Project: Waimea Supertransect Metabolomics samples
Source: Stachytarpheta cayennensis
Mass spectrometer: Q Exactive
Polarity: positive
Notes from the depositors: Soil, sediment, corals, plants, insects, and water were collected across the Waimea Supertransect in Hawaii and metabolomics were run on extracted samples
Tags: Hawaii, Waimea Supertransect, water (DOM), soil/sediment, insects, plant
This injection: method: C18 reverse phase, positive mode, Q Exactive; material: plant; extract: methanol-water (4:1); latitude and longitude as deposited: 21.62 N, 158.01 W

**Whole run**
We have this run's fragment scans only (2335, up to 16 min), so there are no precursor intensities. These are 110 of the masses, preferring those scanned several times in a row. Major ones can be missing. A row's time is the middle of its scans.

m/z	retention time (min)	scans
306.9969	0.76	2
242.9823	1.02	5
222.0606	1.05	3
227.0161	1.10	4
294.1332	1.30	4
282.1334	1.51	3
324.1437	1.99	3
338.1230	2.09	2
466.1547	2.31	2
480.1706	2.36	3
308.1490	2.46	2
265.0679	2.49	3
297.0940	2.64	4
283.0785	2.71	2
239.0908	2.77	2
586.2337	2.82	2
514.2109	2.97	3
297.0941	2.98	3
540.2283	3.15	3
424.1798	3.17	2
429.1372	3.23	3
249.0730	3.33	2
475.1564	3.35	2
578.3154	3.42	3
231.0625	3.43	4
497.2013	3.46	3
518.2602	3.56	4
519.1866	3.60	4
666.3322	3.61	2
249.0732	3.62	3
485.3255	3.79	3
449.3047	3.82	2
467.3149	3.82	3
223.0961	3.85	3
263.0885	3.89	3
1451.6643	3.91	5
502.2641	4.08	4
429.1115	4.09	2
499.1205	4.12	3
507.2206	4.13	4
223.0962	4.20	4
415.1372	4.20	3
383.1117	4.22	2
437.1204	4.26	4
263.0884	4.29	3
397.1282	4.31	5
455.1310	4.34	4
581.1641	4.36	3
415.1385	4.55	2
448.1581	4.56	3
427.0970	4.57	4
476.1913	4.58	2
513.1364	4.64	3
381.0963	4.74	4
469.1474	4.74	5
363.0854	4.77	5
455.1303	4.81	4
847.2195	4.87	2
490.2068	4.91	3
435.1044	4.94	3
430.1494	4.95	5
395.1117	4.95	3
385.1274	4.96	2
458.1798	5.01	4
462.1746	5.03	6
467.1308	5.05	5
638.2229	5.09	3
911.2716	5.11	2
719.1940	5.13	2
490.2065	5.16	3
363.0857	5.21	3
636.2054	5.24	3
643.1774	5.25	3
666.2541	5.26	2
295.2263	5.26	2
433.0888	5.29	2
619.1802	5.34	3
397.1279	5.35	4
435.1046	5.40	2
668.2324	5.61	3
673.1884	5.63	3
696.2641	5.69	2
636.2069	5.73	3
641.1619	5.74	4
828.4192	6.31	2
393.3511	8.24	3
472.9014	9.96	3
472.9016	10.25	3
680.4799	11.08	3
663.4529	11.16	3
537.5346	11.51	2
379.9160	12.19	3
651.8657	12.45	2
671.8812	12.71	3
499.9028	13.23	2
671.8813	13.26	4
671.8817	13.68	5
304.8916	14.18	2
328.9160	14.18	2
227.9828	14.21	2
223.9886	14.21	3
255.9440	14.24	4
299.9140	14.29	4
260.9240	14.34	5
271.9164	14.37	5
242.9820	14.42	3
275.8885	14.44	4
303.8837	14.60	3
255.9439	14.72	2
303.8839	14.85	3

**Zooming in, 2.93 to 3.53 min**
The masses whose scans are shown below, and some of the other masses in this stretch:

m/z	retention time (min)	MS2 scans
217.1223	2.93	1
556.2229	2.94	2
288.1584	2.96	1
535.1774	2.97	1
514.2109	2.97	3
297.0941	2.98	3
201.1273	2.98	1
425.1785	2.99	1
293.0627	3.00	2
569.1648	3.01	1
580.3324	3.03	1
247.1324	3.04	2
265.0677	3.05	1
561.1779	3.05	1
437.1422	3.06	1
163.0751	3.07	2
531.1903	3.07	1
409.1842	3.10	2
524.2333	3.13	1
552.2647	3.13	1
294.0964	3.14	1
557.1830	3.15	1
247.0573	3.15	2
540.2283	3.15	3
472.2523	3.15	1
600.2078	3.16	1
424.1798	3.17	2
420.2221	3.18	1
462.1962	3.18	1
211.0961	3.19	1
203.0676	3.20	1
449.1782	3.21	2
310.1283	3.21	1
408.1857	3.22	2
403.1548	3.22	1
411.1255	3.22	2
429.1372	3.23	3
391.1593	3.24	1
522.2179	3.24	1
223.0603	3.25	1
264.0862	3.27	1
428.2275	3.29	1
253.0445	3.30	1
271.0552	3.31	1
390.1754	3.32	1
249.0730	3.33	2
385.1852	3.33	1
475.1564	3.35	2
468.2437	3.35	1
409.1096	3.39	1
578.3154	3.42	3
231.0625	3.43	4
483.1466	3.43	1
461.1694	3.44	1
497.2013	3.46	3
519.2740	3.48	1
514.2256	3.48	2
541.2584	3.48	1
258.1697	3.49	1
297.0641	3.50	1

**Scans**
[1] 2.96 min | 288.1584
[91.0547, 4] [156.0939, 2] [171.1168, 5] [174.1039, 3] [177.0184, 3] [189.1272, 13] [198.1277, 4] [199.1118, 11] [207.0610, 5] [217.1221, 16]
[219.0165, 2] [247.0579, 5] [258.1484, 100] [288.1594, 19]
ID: Composition C17H22NO3+; not identified further.
Peak assignments:
  m/z 91.0547 C7H7+ (C10H15NO3 lost)
  m/z 171.1168 C13H15+ (C4H7NO3 lost)
  m/z 189.1272 C13H17O+ (C4H5NO2 lost)
  m/z 198.1277 C14H16N+ (C3H6O3 lost)
  m/z 199.1118 C14H15O+ (C3H7NO2 lost)
  m/z 217.1221 C14H17O2+ (C3H5NO lost)
  m/z 258.1484 C16H20NO2+ (CH2O lost)
  m/z 288.1594 C17H22NO3+ precursor

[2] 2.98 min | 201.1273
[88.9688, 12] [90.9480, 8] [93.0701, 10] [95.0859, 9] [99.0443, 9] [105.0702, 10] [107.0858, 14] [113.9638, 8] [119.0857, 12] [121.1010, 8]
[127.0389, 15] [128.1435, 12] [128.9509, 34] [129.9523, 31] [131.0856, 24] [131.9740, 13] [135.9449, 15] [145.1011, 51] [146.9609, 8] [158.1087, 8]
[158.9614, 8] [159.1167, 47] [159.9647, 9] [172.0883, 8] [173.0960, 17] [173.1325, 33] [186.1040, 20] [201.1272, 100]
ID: Composition C14H17O+; not identified further.
Peak assignments:
  m/z 93.0701 C7H9+ (C7H8O lost)
  m/z 95.0859 C7H11+ (C7H6O lost)
  m/z 105.0702 C8H9+ (C6H8O lost)
  m/z 107.0858 C8H11+ (C6H6O lost)
  m/z 119.0857 C9H11+ (C5H6O lost)
  m/z 121.1010 C9H13+ (C5H4O lost)
  m/z 131.0856 C10H11+ (C4H6O lost)
  m/z 145.1011 C11H13+ (C3H4O lost)
  m/z 158.1087 C12H14+•
  m/z 159.1167 C12H15+ (C2H2O lost)
  m/z 172.0883 C12H12O+•
  m/z 173.0960 C12H13O+ (C2H4 lost)
  m/z 173.1325 C13H17+ (CO lost)
  m/z 186.1040 C13H14O+•
  m/z 201.1272 C14H17O+ precursor

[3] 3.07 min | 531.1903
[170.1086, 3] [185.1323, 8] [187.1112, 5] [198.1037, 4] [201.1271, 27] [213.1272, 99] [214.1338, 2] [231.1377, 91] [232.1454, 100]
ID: C26H24FN8O4+ fits the precursor's mass; [M+H]+ of C26H23FN8O4. Structure not assigned.
Peak assignments:
  m/z 185.1323 C14H17+
  m/z 201.1271 C14H17O+
  m/z 213.1272 C15H17O+
  m/z 231.1377 C15H19O2+

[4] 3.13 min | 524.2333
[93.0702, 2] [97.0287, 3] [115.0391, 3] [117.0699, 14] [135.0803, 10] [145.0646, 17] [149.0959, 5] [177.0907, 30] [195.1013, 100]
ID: C22H38NO13+; most likely C22H34O13 as [M+NH4]+. No structure assigned.
Peak assignments:
  m/z 117.0699 C9H9+
  m/z 135.0803 C9H11O+
  m/z 145.0646 C10H9O+
  m/z 149.0959 C10H13O+
  m/z 177.0907 C11H13O2+
  m/z 195.1013 C11H15O3+

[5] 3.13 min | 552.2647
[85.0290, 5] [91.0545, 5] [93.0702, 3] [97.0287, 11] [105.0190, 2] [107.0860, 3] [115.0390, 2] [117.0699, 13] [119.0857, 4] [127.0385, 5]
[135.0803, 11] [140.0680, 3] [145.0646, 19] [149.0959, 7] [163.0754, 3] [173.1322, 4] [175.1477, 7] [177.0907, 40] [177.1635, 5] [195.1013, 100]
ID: C24H42NO13+; most likely C24H38O13 as [M+NH4]+. No structure assigned.
Peak assignments:
  m/z 85.0290 C4H5O2+
  m/z 91.0545 C7H7+
  m/z 97.0287 C5H5O2+
  m/z 117.0699 C9H9+
  m/z 127.0385 C6H7O3+
  m/z 135.0803 C9H11O+
  m/z 145.0646 C10H9O+
  m/z 149.0959 C10H13O+
  m/z 173.1322 C13H17+
  m/z 175.1477 C13H19+
  m/z 177.0907 C11H13O2+
  m/z 177.1635 C13H21+
  m/z 195.1013 C11H15O3+

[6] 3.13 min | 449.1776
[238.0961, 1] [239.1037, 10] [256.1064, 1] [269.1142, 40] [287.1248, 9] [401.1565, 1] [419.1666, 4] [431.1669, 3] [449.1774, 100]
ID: C21H30NaO9+; most likely C21H30O9 as [M+Na]+. No structure assigned.
Peak assignments:
  m/z 239.1037 C14H16NaO2+
  m/z 269.1142 C15H18NaO3+ (C6H12O6 lost)
  m/z 287.1248 C15H20NaO4+ (C6H10O5 lost)
  m/z 431.1669 C21H28NaO8+ (H2O lost)
  m/z 449.1774 C21H30NaO9+ precursor

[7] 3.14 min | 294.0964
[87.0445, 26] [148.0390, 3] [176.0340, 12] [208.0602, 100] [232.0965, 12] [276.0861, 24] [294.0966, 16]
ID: C14H16NO6+; most likely C14H15NO6 as [M+H]+. No structure assigned.
Peak assignments:
  m/z 87.0445 C4H7O2+
  m/z 176.0340 C9H6NO3+ (C5H10O3 lost)
  m/z 208.0602 C10H10NO4+ (C4H6O2 lost)
  m/z 232.0965 C13H14NO3+ (CH2O3 lost)
  m/z 276.0861 C14H14NO5+ (H2O lost)
  m/z 294.0966 C14H16NO6+ precursor

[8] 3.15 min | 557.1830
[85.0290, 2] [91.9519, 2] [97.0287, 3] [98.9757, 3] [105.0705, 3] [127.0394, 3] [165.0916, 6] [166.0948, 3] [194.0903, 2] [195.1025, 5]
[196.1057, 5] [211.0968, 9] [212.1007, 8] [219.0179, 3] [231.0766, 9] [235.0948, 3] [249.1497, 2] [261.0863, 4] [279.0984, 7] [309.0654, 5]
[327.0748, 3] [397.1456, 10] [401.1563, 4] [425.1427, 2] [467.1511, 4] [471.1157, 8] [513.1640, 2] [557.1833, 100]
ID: Tentative composition C23H34NaO14+. Another ion of the same compound would help confirm this.

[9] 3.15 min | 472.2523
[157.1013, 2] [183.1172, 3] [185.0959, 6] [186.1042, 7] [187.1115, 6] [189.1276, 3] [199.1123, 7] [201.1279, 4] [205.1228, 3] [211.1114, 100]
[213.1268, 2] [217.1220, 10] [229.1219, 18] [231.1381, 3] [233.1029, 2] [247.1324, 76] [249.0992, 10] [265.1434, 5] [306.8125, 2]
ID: Tentative composition C23H38NO9+.
Peak assignments:
  m/z 185.0959 C13H13O+
  m/z 187.1115 C13H15O+
  m/z 199.1123 C14H15O+
  m/z 201.1279 C14H17O+
  m/z 211.1114 C15H15O+
  m/z 217.1220 C14H17O2+
  m/z 229.1219 C15H17O2+
  m/z 247.1324 C15H19O3+
  m/z 249.0992 C13H15NO4+•
  m/z 265.1434 C15H21O4+

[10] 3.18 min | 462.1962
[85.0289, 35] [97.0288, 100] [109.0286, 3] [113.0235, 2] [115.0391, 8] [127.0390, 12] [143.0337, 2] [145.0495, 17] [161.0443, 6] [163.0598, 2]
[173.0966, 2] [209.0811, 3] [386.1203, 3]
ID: C20H32NO11+; most likely C20H28O11 as [M+NH4]+. No structure assigned.
Peak assignments:
  m/z 85.0289 C4H5O2+
  m/z 97.0288 C5H5O2+
  m/z 115.0391 C5H7O3+
  m/z 127.0390 C6H7O3+
  m/z 145.0495 C6H9O4+
  m/z 161.0443 C6H9O5+

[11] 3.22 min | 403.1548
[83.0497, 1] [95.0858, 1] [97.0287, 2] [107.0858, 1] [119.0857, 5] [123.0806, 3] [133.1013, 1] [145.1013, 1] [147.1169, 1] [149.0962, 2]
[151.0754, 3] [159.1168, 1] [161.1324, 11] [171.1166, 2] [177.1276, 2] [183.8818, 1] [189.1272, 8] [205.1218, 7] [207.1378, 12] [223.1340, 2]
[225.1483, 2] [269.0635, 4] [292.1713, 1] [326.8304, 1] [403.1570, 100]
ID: By mass alone: 171.1166 C13H15+, 161.1324 C12H17+, 159.1168 C12H15+, 151.0754 C9H11O2+, 149.0962 C10H13O+, 147.1169 C11H15+, 145.1013 C11H13+, 133.1013 C10H13+, 123.0806 C8H11O+, 119.0857 C9H11+, 107.0858 C8H11+, 97.0287 C5H5O2+, 95.0858 C7H11+, 83.0497 C5H7O+. Formula: undetermined. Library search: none.

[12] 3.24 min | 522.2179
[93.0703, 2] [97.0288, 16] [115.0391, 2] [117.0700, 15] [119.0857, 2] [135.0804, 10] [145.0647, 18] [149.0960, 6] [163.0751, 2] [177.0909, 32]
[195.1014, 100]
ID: C22H36NO13+; most likely C22H32O13 as [M+NH4]+. No structure assigned.
Peak assignments:
  m/z 97.0288 C5H5O2+
  m/z 117.0700 C9H9+
  m/z 135.0804 C9H11O+
  m/z 145.0647 C10H9O+
  m/z 149.0960 C10H13O+
  m/z 177.0909 C11H13O2+
  m/z 195.1014 C11H15O3+

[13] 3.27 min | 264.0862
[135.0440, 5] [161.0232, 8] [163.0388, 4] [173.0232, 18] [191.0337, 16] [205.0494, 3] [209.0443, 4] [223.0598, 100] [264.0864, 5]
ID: Composition C13H14NO5+; not identified further. Another ion of the same compound would help confirm this.
Peak assignments:
  m/z 135.0440 C8H7O2+ (C5H7NO3 lost)
  m/z 161.0232 C9H5O3+ (C4H9NO2 lost)
  m/z 191.0337 C10H7O4+ (C3H7NO lost)
  m/z 209.0443 C10H9O5+ (C3H5N lost)
  m/z 223.0598 C11H11O5+ (C2H3N lost)
  m/z 264.0864 C13H14NO5+ precursor

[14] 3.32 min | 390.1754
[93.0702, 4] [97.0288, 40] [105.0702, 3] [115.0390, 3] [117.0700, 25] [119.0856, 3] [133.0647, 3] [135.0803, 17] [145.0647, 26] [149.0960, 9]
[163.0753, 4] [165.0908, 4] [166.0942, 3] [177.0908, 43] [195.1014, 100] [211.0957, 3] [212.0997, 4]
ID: C17H28NO9+; most likely C17H24O9 as [M+NH4]+. No structure assigned.
Peak assignments:
  m/z 97.0288 C5H5O2+
  m/z 117.0700 C9H9+
  m/z 135.0803 C9H11O+
  m/z 145.0647 C10H9O+
  m/z 149.0960 C10H13O+
  m/z 177.0908 C11H13O2+
  m/z 195.1014 C11H15O3+ (C6H13NO6 lost)

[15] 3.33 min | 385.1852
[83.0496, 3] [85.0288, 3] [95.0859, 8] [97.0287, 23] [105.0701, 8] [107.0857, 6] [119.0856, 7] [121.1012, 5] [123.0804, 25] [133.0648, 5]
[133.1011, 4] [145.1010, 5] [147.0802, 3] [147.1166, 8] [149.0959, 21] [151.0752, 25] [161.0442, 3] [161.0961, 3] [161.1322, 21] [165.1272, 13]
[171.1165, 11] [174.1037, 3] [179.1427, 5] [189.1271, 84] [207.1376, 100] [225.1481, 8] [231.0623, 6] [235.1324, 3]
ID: C19H29O8+; most likely C19H28O8 as [M+H]+. No structure assigned.
Peak assignments:
  m/z 95.0859 C7H11+
  m/z 97.0287 C5H5O2+
  m/z 105.0701 C8H9+
  m/z 107.0857 C8H11+
  m/z 119.0856 C9H11+
  m/z 121.1012 C9H13+
  m/z 123.0804 C8H11O+
  m/z 133.0648 C9H9O+
  m/z 133.1011 C10H13+
  m/z 145.1010 C11H13+
  m/z 147.1166 C11H15+
  m/z 149.0959 C10H13O+
  m/z 151.0752 C9H11O2+
  m/z 161.1322 C12H17+
  m/z 165.1272 C11H17O+
  m/z 171.1165 C13H15+
  m/z 179.1427 C12H19O+
  m/z 189.1271 C13H17O+ (C6H12O7 lost)
  m/z 207.1376 C13H19O2+ (C6H10O6 lost)
  m/z 225.1481 C13H21O3+ (C6H8O5 lost)

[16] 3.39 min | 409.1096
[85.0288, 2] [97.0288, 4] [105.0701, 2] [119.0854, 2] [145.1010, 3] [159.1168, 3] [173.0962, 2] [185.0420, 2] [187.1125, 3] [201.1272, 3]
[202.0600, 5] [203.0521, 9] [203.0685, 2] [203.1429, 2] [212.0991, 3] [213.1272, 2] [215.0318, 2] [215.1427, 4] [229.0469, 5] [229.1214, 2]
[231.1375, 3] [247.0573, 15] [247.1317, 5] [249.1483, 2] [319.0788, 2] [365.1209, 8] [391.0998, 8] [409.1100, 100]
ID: Tentative composition C17H22NaO10+.
Peak assignments:
  m/z 85.0288 C4H5O2+
  m/z 97.0288 C5H5O2+
  m/z 105.0701 C8H9+
  m/z 119.0854 C9H11+
  m/z 145.1010 C11H13+
  m/z 159.1168 C12H15+
  m/z 173.0962 C12H13O+
  m/z 185.0420 C6H10NaO5+
  m/z 187.1125 C13H15O+
  m/z 201.1272 C14H17O+
  m/z 202.0600 C10H11NaO3+•
  m/z 203.0521 C6H12NaO6+
  m/z 203.0685 C10H12NaO3+
  m/z 203.1429 C14H19O+
  m/z 213.1272 C15H17O+ (C2H5NaO9 lost)
  m/z 215.0318 C10H8NaO4+ (C7H14O6 lost)
  m/z 229.0469 C11H10NaO4+ (C6H12O6 lost)
  m/z 247.0573 C11H12NaO5+ (C6H10O5 lost)
  m/z 319.0788 C14H16NaO7+ (C3H6O3 lost)
  m/z 365.1209 C16H22NaO8+ (CO2 lost)
  m/z 391.0998 C17H20NaO9+ (H2O lost)
  m/z 409.1100 C17H22NaO10+ precursor

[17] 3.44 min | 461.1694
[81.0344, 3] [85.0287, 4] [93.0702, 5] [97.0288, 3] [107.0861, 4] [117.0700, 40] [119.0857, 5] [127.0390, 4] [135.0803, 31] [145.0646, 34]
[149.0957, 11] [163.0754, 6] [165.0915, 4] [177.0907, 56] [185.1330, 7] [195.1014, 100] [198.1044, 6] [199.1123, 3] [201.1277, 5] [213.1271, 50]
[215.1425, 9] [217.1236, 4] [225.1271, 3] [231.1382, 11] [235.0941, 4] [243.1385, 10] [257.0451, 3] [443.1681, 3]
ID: Tentative composition C18H29N4O8S+. The call may need more than this one scan.
Peak assignments:
  m/z 93.0702 C7H9+
  m/z 107.0861 C8H11+
  m/z 117.0700 C9H9+
  m/z 119.0857 C9H11+
  m/z 135.0803 C9H11O+
  m/z 145.0646 C10H9O+
  m/z 149.0957 C10H13O+
  m/z 163.0754 C10H11O2+
  m/z 165.0915 C10H13O2+
  m/z 177.0907 C11H13O2+
  m/z 185.1330 C14H17+
  m/z 195.1014 C11H15O3+
  m/z 201.1277 C14H17O+
  m/z 213.1271 C15H17O+
  m/z 215.1425 C15H19O+
  m/z 231.1382 C15H19O2+
  m/z 243.1385 C16H19O2+

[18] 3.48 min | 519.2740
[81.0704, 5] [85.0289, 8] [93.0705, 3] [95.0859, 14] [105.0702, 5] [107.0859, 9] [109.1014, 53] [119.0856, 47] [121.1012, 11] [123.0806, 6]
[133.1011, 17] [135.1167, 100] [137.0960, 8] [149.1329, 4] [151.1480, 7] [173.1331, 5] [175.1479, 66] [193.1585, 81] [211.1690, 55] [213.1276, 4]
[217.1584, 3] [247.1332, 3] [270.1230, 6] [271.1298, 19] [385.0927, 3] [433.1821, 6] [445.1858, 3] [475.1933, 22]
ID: Candidate ion formulas, none certain: C32H39O6+ 0.67. If C32H39O6+: fragments: 211.1690 C13H23O2+, 193.1585 C13H21O+, 175.1479 C13H19+, 173.1331 C13H17+, 151.1480 C11H19+, 149.1329 C11H17+, 137.0960 C9H13O+, 135.1167 C10H15+, 133.1011 C10H13+, 123.0806 C8H11O+, 121.1012 C9H13+, 119.0856 C9H11+, 109.1014 C8H13+, 107.0859 C8H11+, 105.0702 C8H9+, 95.0859 C7H11+, 85.0289 C4H5O2+, 81.0704 C6H9+. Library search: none.

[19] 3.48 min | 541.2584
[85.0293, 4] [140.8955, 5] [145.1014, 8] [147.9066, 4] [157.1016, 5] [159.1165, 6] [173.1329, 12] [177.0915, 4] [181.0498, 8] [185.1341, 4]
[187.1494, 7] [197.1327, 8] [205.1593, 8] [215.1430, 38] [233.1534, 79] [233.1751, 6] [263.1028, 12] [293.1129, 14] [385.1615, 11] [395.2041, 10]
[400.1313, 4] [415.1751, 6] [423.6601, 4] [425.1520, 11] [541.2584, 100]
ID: By mass alone: 173.1329 C13H17+, 159.1165 C12H15+, 157.1016 C12H13+, 145.1014 C11H13+. Formula: undetermined. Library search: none.

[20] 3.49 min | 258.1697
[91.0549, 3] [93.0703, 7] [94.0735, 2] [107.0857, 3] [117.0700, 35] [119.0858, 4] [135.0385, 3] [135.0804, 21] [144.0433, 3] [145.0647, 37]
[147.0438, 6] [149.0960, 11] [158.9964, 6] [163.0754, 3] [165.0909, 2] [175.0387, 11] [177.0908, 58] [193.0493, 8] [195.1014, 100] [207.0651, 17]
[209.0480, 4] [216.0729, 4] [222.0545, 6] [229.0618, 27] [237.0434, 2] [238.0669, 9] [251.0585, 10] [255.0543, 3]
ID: C13H24NO4+; most likely C13H20O4 as [M+NH4]+. No structure assigned.
Peak assignments:
  m/z 93.0703 C7H9+ (C6H15NO4 lost)
  m/z 117.0700 C9H9+
  m/z 135.0804 C9H11O+
  m/z 145.0647 C10H9O+
  m/z 149.0960 C10H13O+
  m/z 177.0908 C11H13O2+
  m/z 195.1014 C11H15O3+

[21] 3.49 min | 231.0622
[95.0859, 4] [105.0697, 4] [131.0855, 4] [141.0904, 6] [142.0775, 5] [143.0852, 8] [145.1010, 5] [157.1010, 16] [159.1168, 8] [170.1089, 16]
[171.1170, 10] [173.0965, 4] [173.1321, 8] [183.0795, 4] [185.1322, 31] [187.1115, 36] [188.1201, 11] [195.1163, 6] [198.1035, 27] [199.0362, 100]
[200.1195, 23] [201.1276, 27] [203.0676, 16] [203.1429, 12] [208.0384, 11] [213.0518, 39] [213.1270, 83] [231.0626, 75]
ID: C11H12NaO4+; most likely C11H12O4 as [M+Na]+. No structure assigned.

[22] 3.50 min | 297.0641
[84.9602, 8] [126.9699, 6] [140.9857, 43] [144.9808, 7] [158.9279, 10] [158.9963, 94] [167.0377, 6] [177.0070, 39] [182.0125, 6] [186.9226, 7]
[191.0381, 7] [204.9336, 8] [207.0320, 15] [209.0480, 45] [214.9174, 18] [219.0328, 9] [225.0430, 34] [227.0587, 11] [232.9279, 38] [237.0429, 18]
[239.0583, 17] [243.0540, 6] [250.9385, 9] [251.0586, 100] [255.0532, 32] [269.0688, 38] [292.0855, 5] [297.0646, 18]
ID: Mass differences fit CO to 269.0688, C2H2O to 255.0532, CH2O2 to 251.0586, C2H4O2 to 237.0429. Formula: undetermined. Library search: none.

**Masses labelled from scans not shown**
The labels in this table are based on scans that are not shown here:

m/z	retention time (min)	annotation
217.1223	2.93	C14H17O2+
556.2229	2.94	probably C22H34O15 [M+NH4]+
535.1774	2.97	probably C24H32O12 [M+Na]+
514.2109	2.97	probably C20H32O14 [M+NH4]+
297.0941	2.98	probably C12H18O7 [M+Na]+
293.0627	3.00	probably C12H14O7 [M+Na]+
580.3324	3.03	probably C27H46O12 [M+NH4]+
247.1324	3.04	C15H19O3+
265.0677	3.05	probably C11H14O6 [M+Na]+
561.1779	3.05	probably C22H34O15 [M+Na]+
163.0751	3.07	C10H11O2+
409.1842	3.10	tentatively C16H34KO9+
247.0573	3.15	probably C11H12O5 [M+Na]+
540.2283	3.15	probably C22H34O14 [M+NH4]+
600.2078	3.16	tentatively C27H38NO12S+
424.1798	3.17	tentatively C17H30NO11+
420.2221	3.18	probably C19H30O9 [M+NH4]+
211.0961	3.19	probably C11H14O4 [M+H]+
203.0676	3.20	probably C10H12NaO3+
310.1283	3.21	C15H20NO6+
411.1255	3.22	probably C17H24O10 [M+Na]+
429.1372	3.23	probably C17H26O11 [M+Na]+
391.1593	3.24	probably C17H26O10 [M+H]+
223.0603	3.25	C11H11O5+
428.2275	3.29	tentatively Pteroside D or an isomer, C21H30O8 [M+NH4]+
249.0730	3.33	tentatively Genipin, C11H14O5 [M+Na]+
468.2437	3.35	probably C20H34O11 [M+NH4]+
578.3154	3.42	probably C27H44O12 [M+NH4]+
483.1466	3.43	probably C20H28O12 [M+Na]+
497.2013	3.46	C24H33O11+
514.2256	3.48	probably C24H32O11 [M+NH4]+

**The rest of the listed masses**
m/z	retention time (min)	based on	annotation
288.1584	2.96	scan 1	C17H22NO3+
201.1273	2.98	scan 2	C14H17O+
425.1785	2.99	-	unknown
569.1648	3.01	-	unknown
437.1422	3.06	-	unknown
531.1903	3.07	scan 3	probably C26H23FN8O4 [M+H]+
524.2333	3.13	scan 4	probably C22H34O13 [M+NH4]+
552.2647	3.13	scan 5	probably C24H38O13 [M+NH4]+
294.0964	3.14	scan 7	probably C14H15NO6 [M+H]+
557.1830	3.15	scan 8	tentatively C23H34NaO14+
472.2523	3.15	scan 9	tentatively C23H38NO9+
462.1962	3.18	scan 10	probably C20H28O11 [M+NH4]+
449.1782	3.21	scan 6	probably C21H30O9 [M+Na]+
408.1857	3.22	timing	probably [M+NH4]+ of the molecule that gives 391.1593 (C17H26O10)
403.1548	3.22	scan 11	unknown
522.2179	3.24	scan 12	probably C22H32O13 [M+NH4]+
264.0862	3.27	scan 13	probably C13H14NO5+
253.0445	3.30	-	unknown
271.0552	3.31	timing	probably [M+2Na-H]+ of the molecule that gives 249.0730 (tentatively Genipin)
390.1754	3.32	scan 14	probably C17H24O9 [M+NH4]+
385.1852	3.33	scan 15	probably C19H28O8 [M+H]+
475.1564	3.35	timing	probably [2M+Na]+ of the molecule that gives 249.0730 (tentatively Genipin)
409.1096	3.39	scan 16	tentatively C17H22NaO10+
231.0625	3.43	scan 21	probably C11H12O4 [M+Na]+
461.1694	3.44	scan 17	tentatively C18H29N4O8S+
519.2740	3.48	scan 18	unknown
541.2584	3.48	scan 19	unknown
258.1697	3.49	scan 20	probably C13H20O4 [M+NH4]+
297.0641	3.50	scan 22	unknown

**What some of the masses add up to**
- At 3.24 min, 2 masses probably come from one molecule, C17H26O10: 391.1593 [M+H]+ and 408.1857 [M+NH4]+.
- At 3.33 min, 3 masses probably come from one molecule, tentatively Genipin (C11H14O5): 249.0730 [M+Na]+, 271.0552 [M+2Na-H]+ and 475.1564 [2M+Na]+.